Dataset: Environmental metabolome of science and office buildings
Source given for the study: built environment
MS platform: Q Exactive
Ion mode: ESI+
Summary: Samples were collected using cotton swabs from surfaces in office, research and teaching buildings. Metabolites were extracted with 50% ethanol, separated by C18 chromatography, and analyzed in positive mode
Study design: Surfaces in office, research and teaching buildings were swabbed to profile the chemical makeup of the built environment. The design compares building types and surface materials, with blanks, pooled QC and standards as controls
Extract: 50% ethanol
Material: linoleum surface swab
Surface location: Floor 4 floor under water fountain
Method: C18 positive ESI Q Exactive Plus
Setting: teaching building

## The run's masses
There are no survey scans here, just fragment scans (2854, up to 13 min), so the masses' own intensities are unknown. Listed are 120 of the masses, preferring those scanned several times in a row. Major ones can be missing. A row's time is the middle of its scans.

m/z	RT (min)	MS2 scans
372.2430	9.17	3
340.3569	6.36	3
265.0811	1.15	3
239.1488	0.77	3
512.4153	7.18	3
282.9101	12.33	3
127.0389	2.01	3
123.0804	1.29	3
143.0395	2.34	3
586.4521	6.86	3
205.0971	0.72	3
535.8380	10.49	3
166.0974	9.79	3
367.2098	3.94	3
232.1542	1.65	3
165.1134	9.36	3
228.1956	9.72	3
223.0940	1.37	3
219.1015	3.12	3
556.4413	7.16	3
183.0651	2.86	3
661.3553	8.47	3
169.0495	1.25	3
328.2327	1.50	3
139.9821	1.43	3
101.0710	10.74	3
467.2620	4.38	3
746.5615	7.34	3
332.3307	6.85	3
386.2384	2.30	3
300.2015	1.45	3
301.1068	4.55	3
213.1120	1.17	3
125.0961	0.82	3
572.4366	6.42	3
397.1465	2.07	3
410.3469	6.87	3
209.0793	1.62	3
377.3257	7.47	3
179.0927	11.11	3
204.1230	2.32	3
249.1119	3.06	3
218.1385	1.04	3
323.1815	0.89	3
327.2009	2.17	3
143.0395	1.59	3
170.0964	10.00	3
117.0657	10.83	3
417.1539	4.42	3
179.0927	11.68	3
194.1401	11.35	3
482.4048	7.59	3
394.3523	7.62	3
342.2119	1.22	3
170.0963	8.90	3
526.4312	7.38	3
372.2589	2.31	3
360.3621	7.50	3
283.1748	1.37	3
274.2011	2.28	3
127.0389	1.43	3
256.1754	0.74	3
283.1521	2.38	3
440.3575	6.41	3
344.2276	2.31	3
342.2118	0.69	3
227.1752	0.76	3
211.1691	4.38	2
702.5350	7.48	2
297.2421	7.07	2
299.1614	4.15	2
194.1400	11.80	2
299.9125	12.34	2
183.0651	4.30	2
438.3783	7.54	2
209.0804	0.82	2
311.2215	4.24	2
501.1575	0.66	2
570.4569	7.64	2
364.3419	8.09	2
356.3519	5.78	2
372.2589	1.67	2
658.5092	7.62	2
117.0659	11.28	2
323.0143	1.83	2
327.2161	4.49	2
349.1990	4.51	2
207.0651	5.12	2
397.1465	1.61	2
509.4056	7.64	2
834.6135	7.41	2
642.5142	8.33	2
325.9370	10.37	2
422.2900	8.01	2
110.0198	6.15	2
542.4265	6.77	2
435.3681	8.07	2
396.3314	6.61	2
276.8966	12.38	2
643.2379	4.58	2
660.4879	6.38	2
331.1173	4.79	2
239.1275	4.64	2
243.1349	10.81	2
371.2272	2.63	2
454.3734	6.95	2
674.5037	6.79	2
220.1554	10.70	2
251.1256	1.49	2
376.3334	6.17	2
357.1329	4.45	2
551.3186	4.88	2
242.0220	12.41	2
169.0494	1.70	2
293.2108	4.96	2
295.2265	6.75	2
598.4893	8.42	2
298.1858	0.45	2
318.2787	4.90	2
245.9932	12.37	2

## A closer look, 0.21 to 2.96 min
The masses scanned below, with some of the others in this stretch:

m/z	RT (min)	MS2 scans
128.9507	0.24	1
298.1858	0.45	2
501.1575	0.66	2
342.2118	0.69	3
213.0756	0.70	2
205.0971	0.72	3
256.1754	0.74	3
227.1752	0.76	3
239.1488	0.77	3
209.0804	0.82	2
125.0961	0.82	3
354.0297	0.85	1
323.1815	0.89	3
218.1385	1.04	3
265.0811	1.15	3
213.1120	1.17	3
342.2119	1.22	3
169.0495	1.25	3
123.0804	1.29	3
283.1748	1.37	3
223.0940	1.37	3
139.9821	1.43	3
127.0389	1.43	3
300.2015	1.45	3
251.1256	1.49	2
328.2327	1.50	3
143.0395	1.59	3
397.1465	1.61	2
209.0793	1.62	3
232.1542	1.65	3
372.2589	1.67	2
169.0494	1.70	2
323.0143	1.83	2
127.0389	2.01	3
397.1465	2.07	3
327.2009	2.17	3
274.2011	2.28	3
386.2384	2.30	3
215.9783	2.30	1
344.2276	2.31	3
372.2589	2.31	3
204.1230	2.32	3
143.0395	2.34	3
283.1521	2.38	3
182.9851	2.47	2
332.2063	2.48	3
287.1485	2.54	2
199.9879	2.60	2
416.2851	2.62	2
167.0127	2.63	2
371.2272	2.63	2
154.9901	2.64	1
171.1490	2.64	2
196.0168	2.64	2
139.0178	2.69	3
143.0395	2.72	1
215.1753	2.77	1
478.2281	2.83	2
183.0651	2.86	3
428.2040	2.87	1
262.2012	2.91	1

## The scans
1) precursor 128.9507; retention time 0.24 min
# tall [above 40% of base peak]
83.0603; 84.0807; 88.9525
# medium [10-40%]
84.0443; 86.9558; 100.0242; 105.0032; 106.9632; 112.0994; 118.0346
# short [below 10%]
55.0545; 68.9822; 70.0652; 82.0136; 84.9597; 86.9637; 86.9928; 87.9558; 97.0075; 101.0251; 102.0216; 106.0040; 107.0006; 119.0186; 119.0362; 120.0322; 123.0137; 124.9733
Formula: undetermined. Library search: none.

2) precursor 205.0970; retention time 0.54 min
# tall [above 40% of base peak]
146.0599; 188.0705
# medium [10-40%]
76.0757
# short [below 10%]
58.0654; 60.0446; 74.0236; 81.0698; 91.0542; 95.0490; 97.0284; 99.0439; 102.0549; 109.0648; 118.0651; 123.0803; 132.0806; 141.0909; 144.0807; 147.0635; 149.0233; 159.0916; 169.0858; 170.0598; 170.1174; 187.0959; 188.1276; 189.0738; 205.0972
C11H13N2O2+; most likely C11H12N2O2 as [M+H]+. No structure assigned.
Structure candidates for C11H12N2O2 [M+H]+, most likely first: 0.41 Tryptophan, NC(Cc1c[nH]c2ccccc12)C(=O)O | 0.05 2-(1H-indol-3-ylmethylamino)acetic acid, O=C(O)CNCc1c[nH]c2ccccc12 | 0.54 other
Annotated peaks: 102.0549 C4H8NO2+ | 144.0807 C10H10N+ loss of CH3NO2 | 146.0599 C9H8NO+ loss of C2H5NO | 159.0916 C10H11N2+ loss of CH2O2 | 188.0705 C11H10NO2+ loss of NH3 | 205.0972 C11H13N2O2+ precursor

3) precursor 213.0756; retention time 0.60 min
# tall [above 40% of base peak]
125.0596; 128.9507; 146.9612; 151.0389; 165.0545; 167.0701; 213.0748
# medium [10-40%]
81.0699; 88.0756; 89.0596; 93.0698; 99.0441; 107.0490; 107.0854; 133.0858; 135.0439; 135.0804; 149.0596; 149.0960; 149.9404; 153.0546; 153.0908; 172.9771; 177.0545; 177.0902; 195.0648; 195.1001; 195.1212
C10H13O5+; most likely C10H12O5 as [M+H]+. No structure assigned.
Annotated peaks: 81.0699 C6H9+ | 89.0596 C4H9O2+ | 93.0698 C7H9+ | 99.0441 C5H7O2+ | 107.0490 C7H7O+ | 107.0854 C8H11+ | 125.0596 C7H9O2+ loss of C3H4O3 | 135.0439 C8H7O2+ loss of C2H6O3 | 135.0804 C9H11O+ loss of CH2O4 | 149.0596 C9H9O2+ loss of CH2O2 + H2O | 151.0389 C8H7O3+ loss of C2H6O2 | 153.0546 C8H9O3+ loss of C2H4O2 | 165.0545 C9H9O3+ loss of CH4O2 | 167.0701 C9H11O3+ loss of CH2O2 | 177.0545 C10H9O3+ loss of 2 H2O | 195.0648 C10H11O4+ loss of H2O | 213.0748 C10H13O5+ precursor

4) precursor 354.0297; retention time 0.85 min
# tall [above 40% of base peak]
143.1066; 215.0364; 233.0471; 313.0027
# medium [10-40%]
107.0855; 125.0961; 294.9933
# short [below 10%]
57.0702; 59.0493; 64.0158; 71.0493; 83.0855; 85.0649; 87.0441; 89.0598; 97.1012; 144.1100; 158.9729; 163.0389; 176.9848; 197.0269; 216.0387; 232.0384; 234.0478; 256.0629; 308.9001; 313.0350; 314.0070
By mass alone: 143.1066 C8H15O2+, 125.0961 C8H13O+, 107.0855 C8H11+, 97.1012 C7H13+. Formula: undetermined. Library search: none.

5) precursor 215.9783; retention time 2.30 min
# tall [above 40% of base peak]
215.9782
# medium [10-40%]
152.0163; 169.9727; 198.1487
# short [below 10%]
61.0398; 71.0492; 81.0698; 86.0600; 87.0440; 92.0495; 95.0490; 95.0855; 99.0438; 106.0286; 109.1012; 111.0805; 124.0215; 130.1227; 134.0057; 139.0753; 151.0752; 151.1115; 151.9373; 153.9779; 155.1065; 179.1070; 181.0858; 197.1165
Composition C7H6NO3S2+; not identified further.

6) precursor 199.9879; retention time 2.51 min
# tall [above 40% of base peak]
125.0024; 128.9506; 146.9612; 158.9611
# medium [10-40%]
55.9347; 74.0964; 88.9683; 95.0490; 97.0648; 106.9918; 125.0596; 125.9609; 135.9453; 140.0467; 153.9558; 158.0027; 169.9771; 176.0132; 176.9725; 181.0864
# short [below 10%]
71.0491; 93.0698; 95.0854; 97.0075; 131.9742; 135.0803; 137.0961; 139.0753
Likely iron adduct ion: FeC5H8N2O3+.

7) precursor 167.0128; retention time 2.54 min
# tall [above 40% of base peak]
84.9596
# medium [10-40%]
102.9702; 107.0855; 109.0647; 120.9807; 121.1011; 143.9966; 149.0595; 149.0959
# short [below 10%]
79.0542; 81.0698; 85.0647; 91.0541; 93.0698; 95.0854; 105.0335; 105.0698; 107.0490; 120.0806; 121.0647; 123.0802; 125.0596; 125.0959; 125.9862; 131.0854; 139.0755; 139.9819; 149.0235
Likely calcium adduct ion: CaC5H7N2O2+.

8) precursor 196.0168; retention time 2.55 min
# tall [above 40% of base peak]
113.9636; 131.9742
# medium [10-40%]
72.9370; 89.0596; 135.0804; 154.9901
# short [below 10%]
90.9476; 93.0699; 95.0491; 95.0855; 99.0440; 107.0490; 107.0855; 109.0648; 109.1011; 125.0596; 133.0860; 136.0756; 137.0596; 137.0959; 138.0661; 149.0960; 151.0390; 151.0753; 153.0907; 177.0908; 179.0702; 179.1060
Likely iron adduct ion: FeC6H10N3O+.

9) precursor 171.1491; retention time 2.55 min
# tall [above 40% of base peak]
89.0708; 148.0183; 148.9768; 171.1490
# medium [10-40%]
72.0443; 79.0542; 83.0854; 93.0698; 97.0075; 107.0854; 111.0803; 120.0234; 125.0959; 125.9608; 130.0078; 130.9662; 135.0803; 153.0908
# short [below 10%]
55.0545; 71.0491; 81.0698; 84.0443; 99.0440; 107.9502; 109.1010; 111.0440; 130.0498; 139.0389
Best ion formula, uncertain: C9H19N2O+. This scan alone may not settle the call.

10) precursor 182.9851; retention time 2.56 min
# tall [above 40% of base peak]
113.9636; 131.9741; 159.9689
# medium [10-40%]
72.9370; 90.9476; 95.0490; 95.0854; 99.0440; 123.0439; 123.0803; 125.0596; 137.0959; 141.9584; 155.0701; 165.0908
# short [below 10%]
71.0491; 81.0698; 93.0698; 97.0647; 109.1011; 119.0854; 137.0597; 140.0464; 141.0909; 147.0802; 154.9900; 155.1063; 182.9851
Likely iron adduct ion: FeC5H7N2O2+. This scan alone may not settle the call.

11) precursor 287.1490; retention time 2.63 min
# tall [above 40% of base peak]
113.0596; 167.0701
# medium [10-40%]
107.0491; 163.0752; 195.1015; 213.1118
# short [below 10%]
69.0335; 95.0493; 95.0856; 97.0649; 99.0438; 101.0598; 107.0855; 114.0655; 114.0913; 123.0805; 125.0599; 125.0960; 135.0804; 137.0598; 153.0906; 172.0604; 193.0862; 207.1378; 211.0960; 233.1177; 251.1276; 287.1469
Best ion formula, uncertain: C14H23O6+.
Structure candidates for C14H22O6 [M+H]+, most likely first: 0.11 C=C(C)C(=O)OCCOCCOCCOC(=O)C(=C)C | 0.89 other
Annotated peaks: 69.0335 C4H5O+ | 107.0491 C7H7O+ | 113.0596 C6H9O2+ | 135.0804 C9H11O+ | 167.0701 C9H11O3+ | 195.1015 C11H15O3+ loss of C3H8O3 | 213.1118 C11H17O4+ loss of C3H6O2 | 287.1469 C14H23O6+ precursor

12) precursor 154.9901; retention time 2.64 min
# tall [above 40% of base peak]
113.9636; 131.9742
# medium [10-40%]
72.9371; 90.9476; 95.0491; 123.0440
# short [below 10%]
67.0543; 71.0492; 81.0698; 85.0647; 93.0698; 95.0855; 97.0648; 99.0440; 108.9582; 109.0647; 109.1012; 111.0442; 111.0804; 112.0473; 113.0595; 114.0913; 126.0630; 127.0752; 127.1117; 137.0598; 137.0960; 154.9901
Likely iron adduct ion: FeC4H7N2O+.

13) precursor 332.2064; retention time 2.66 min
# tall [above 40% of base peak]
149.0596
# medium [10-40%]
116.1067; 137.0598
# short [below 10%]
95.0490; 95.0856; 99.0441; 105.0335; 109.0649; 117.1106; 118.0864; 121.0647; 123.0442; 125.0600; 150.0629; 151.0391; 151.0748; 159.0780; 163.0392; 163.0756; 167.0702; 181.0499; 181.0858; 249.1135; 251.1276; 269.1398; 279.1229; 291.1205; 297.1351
Best ion formula, uncertain: C16H30NO6+. This scan alone may not settle the call.
Annotated peaks: 95.0490 C6H7O+ | 99.0441 C5H7O2+ | 105.0335 C7H5O+ | 109.0649 C7H9O+ | 123.0442 C7H7O2+ | 137.0598 C8H9O2+ | 149.0596 C9H9O2+ | 151.0391 C8H7O3+ | 151.0748 C9H11O2+ | 163.0756 C10H11O2+ | 167.0702 C9H11O3+

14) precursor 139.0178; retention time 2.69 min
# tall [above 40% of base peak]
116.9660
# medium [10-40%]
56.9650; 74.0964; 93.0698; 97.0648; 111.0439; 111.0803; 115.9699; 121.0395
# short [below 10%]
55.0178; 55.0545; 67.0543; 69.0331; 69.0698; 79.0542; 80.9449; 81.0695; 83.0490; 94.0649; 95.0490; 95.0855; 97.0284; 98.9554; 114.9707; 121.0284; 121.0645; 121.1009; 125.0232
Formula: undetermined. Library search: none.

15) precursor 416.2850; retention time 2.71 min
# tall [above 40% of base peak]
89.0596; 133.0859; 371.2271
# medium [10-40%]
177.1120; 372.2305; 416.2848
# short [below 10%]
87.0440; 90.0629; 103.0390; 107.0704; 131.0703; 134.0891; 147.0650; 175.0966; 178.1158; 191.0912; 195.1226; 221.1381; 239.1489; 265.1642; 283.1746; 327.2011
C18H42NO9+; most likely C18H38O9 as [M+NH4]+. No structure assigned. Likely class: Organooxygen compounds.
Structure candidates for C18H38O9 [M+NH4]+, most likely first: 0.41 3,6,9,12,15,18,21,24-octaoxahexacosan-1-ol, CCOCCOCCOCCOCCOCCOCCOCCOCCO | 0.59 other
Annotated peaks: 87.0440 C4H7O2+ | 89.0596 C4H9O2+ | 103.0390 C4H7O3+ | 133.0859 C6H13O3+ | 177.1120 C8H17O4+ | 221.1381 C10H21O5+ | 283.1746 C12H27O7+ | 327.2011 C14H31O8+ loss of C4H11NO | 371.2271 C16H35O9+ loss of C2H7N | 416.2848 C18H42NO9+ precursor

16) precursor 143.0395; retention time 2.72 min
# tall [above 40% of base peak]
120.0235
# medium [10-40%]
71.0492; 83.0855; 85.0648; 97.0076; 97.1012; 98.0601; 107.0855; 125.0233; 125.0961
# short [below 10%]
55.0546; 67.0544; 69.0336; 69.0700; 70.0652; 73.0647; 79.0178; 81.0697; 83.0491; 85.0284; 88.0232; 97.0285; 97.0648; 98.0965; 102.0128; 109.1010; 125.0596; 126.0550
By mass alone: 98.0601 C5H8NO+, 97.0648 C6H9O+, 83.0491 C5H7O+, 71.0492 C4H7O+, 69.0336 C4H5O+, 67.0544 C5H7+. Formula: undetermined. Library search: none.

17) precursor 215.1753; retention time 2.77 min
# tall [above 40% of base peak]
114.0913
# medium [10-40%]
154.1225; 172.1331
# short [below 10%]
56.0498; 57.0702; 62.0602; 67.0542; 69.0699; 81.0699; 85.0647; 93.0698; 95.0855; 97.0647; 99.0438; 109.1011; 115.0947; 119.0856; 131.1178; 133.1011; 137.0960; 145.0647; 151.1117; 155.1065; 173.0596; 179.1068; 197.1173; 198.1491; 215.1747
Composition C11H23N2O2+; not identified further.
Annotated peaks: 95.0855 C7H11+ | 109.1011 C8H13+ | 114.0913 C6H12NO+ | 131.1178 C6H15N2O+ loss of C5H8O | 137.0960 C9H13O+ | 154.1225 C9H16NO+ loss of C2H7NO | 155.1065 C9H15O2+ loss of C2H8N2 | 172.1331 C9H18NO2+ loss of C2H5N | 215.1747 C11H23N2O2+ precursor

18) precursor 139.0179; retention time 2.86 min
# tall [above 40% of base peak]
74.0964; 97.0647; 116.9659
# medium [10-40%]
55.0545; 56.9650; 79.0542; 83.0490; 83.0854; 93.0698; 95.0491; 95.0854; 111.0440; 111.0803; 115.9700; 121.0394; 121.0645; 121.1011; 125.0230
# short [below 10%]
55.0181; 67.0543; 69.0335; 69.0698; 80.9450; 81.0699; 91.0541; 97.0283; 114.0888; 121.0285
By mass alone: 55.0545 C4H7+. Formula: undetermined. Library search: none.

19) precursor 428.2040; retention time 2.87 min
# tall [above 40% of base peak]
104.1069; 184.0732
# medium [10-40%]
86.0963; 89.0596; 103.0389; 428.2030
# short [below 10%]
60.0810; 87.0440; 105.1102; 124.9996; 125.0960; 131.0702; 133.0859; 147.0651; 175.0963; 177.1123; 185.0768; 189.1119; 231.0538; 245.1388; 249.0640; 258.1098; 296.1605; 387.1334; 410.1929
[M+H]+ of LPC 9:1;O2, C17H34NO9P.
Annotated peaks: 86.0963 C5H12N+ | 87.0440 C4H7O2+ | 89.0596 C4H9O2+ | 103.0389 C4H7O3+ | 104.1069 C5H14NO+ | 133.0859 C6H13O3+ | 184.0732 C5H15NO4P+ | 410.1929 C17H33NO8P+ loss of H2O | 428.2030 C17H35NO9P+ precursor

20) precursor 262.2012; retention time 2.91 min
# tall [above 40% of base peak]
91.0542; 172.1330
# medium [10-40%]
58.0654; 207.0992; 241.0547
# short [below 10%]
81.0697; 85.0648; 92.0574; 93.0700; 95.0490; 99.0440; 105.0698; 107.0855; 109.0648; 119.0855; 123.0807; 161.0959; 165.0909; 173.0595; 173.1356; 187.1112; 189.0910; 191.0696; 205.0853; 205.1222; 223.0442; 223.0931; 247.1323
Composition C13H28NO4+; not identified further. This scan alone may not settle the call.
Annotated peaks: 91.0542 C7H7+ | 99.0440 C5H7O2+ | 172.1330 C9H18NO2+ loss of C4H10O2

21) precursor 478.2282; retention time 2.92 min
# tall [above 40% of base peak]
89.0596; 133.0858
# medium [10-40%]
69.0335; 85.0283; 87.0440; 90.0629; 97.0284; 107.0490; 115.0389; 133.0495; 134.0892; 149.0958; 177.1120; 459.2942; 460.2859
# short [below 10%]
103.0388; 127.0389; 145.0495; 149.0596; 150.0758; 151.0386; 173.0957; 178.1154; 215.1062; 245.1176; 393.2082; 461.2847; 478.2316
[M+NH4]+ of C21H32O11; probably CC(CCc1ccc(O)cc1)OC1OC(COC2OCC(O)(CO)C2O)C(O)C(O)C1O or a near isomer.
Structure candidates for C21H32O11 [M+NH4]+, most likely first: 0.21 CC(CCc1ccc(O)cc1)OC1OC(COC2OCC(O)(CO)C2O)C(O)C(O)C1O | 0.79 other
Annotated peaks: 69.0335 C4H5O+ | 85.0283 C4H5O2+ | 87.0440 C4H7O2+ | 89.0596 C4H9O2+ | 97.0284 C5H5O2+ | 107.0490 C7H7O+ | 115.0389 C5H7O3+ | 127.0389 C6H7O3+ | 133.0495 C5H9O4+ | 133.0858 C6H13O3+ | 145.0495 C6H9O4+ | 149.0596 C9H9O2+ | 149.0958 C10H13O+ | 150.0758 C5H12NO4+ | 151.0386 C8H7O3+ | 173.0957 C12H13O+ | 177.1120 C8H17O4+ | 215.1062 C14H15O2+ | 245.1176 C15H17O3+ | 478.2316 C21H36NO11+ precursor

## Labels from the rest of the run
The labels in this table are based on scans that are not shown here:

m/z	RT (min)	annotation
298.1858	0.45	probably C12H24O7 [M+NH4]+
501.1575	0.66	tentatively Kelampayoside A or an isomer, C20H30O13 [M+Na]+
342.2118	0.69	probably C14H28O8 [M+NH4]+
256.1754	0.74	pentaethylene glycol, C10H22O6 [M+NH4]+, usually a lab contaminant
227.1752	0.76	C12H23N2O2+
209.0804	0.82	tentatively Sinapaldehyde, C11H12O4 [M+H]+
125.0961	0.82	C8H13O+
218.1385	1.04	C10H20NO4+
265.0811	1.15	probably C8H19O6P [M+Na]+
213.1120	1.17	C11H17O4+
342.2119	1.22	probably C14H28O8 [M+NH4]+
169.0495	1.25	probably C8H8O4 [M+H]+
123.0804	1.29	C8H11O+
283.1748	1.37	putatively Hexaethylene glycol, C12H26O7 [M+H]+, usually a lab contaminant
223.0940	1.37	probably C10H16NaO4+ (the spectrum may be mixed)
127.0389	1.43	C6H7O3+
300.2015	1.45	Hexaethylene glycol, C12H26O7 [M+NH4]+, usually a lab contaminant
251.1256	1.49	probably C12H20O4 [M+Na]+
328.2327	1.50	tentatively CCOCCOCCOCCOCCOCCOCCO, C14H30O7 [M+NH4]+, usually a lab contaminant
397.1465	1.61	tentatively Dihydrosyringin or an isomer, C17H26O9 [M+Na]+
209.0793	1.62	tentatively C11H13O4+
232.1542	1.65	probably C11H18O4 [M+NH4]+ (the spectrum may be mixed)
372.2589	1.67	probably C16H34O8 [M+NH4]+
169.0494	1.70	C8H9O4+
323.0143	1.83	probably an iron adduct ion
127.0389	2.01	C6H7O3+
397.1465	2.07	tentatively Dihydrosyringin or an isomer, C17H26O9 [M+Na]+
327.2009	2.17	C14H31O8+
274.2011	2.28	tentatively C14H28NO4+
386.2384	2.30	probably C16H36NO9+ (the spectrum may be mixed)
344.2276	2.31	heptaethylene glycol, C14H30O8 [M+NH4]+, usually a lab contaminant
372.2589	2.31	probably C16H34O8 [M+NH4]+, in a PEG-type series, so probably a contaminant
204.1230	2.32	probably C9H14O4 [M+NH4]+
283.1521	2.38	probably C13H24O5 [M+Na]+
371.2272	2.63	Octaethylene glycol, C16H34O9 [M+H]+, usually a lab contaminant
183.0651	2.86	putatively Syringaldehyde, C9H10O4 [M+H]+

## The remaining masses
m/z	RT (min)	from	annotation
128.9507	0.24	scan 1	unknown
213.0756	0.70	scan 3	probably C10H12O5 [M+H]+
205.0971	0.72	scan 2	probably C11H12N2O2 [M+H]+
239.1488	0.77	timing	probably [M+H]+ of the molecule that gives 256.1754 (pentaethylene glycol), usually a lab contaminant
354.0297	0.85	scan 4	unknown
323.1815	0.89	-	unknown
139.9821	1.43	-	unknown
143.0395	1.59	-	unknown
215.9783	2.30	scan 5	probably C7H6NO3S2+
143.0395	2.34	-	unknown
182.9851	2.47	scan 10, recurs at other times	probably an iron adduct ion (perhaps background, or a peak's tail)
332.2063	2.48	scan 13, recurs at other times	tentatively C16H30NO6+ (perhaps background, or a peak's tail)
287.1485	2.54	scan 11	tentatively C14H23O6+
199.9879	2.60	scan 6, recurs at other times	probably an iron adduct ion (perhaps background, or a peak's tail)
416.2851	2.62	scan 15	probably C18H38O9 [M+NH4]+, in a PEG-type series, so probably a contaminant
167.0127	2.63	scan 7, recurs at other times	probably a calcium adduct ion (perhaps background, or a peak's tail)
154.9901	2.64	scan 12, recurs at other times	probably an iron adduct ion (perhaps background, or a peak's tail)
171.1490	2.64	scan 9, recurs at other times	tentatively C9H19N2O+ (perhaps background, or a peak's tail)
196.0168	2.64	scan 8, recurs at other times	probably an iron adduct ion (perhaps background, or a peak's tail)
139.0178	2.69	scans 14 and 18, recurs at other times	unknown (perhaps background, or a peak's tail)
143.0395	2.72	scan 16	unknown
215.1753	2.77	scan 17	C11H23N2O2+
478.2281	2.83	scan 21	likely CC(CCc1ccc(O)cc1)OC1OC(COC2OCC(O)(CO)C2O)C(O)C(O)C1O or an isomer, C21H32O11 [M+NH4]+
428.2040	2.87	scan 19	LPC 9:1;O2, C17H34NO9P [M+H]+
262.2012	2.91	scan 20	probably C13H28NO4+

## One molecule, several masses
- At 0.74 min, 2 masses probably come from one molecule, pentaethylene glycol (C10H22O6), usually a lab contaminant: 256.1754 [M+NH4]+ and 239.1488 [M+H]+.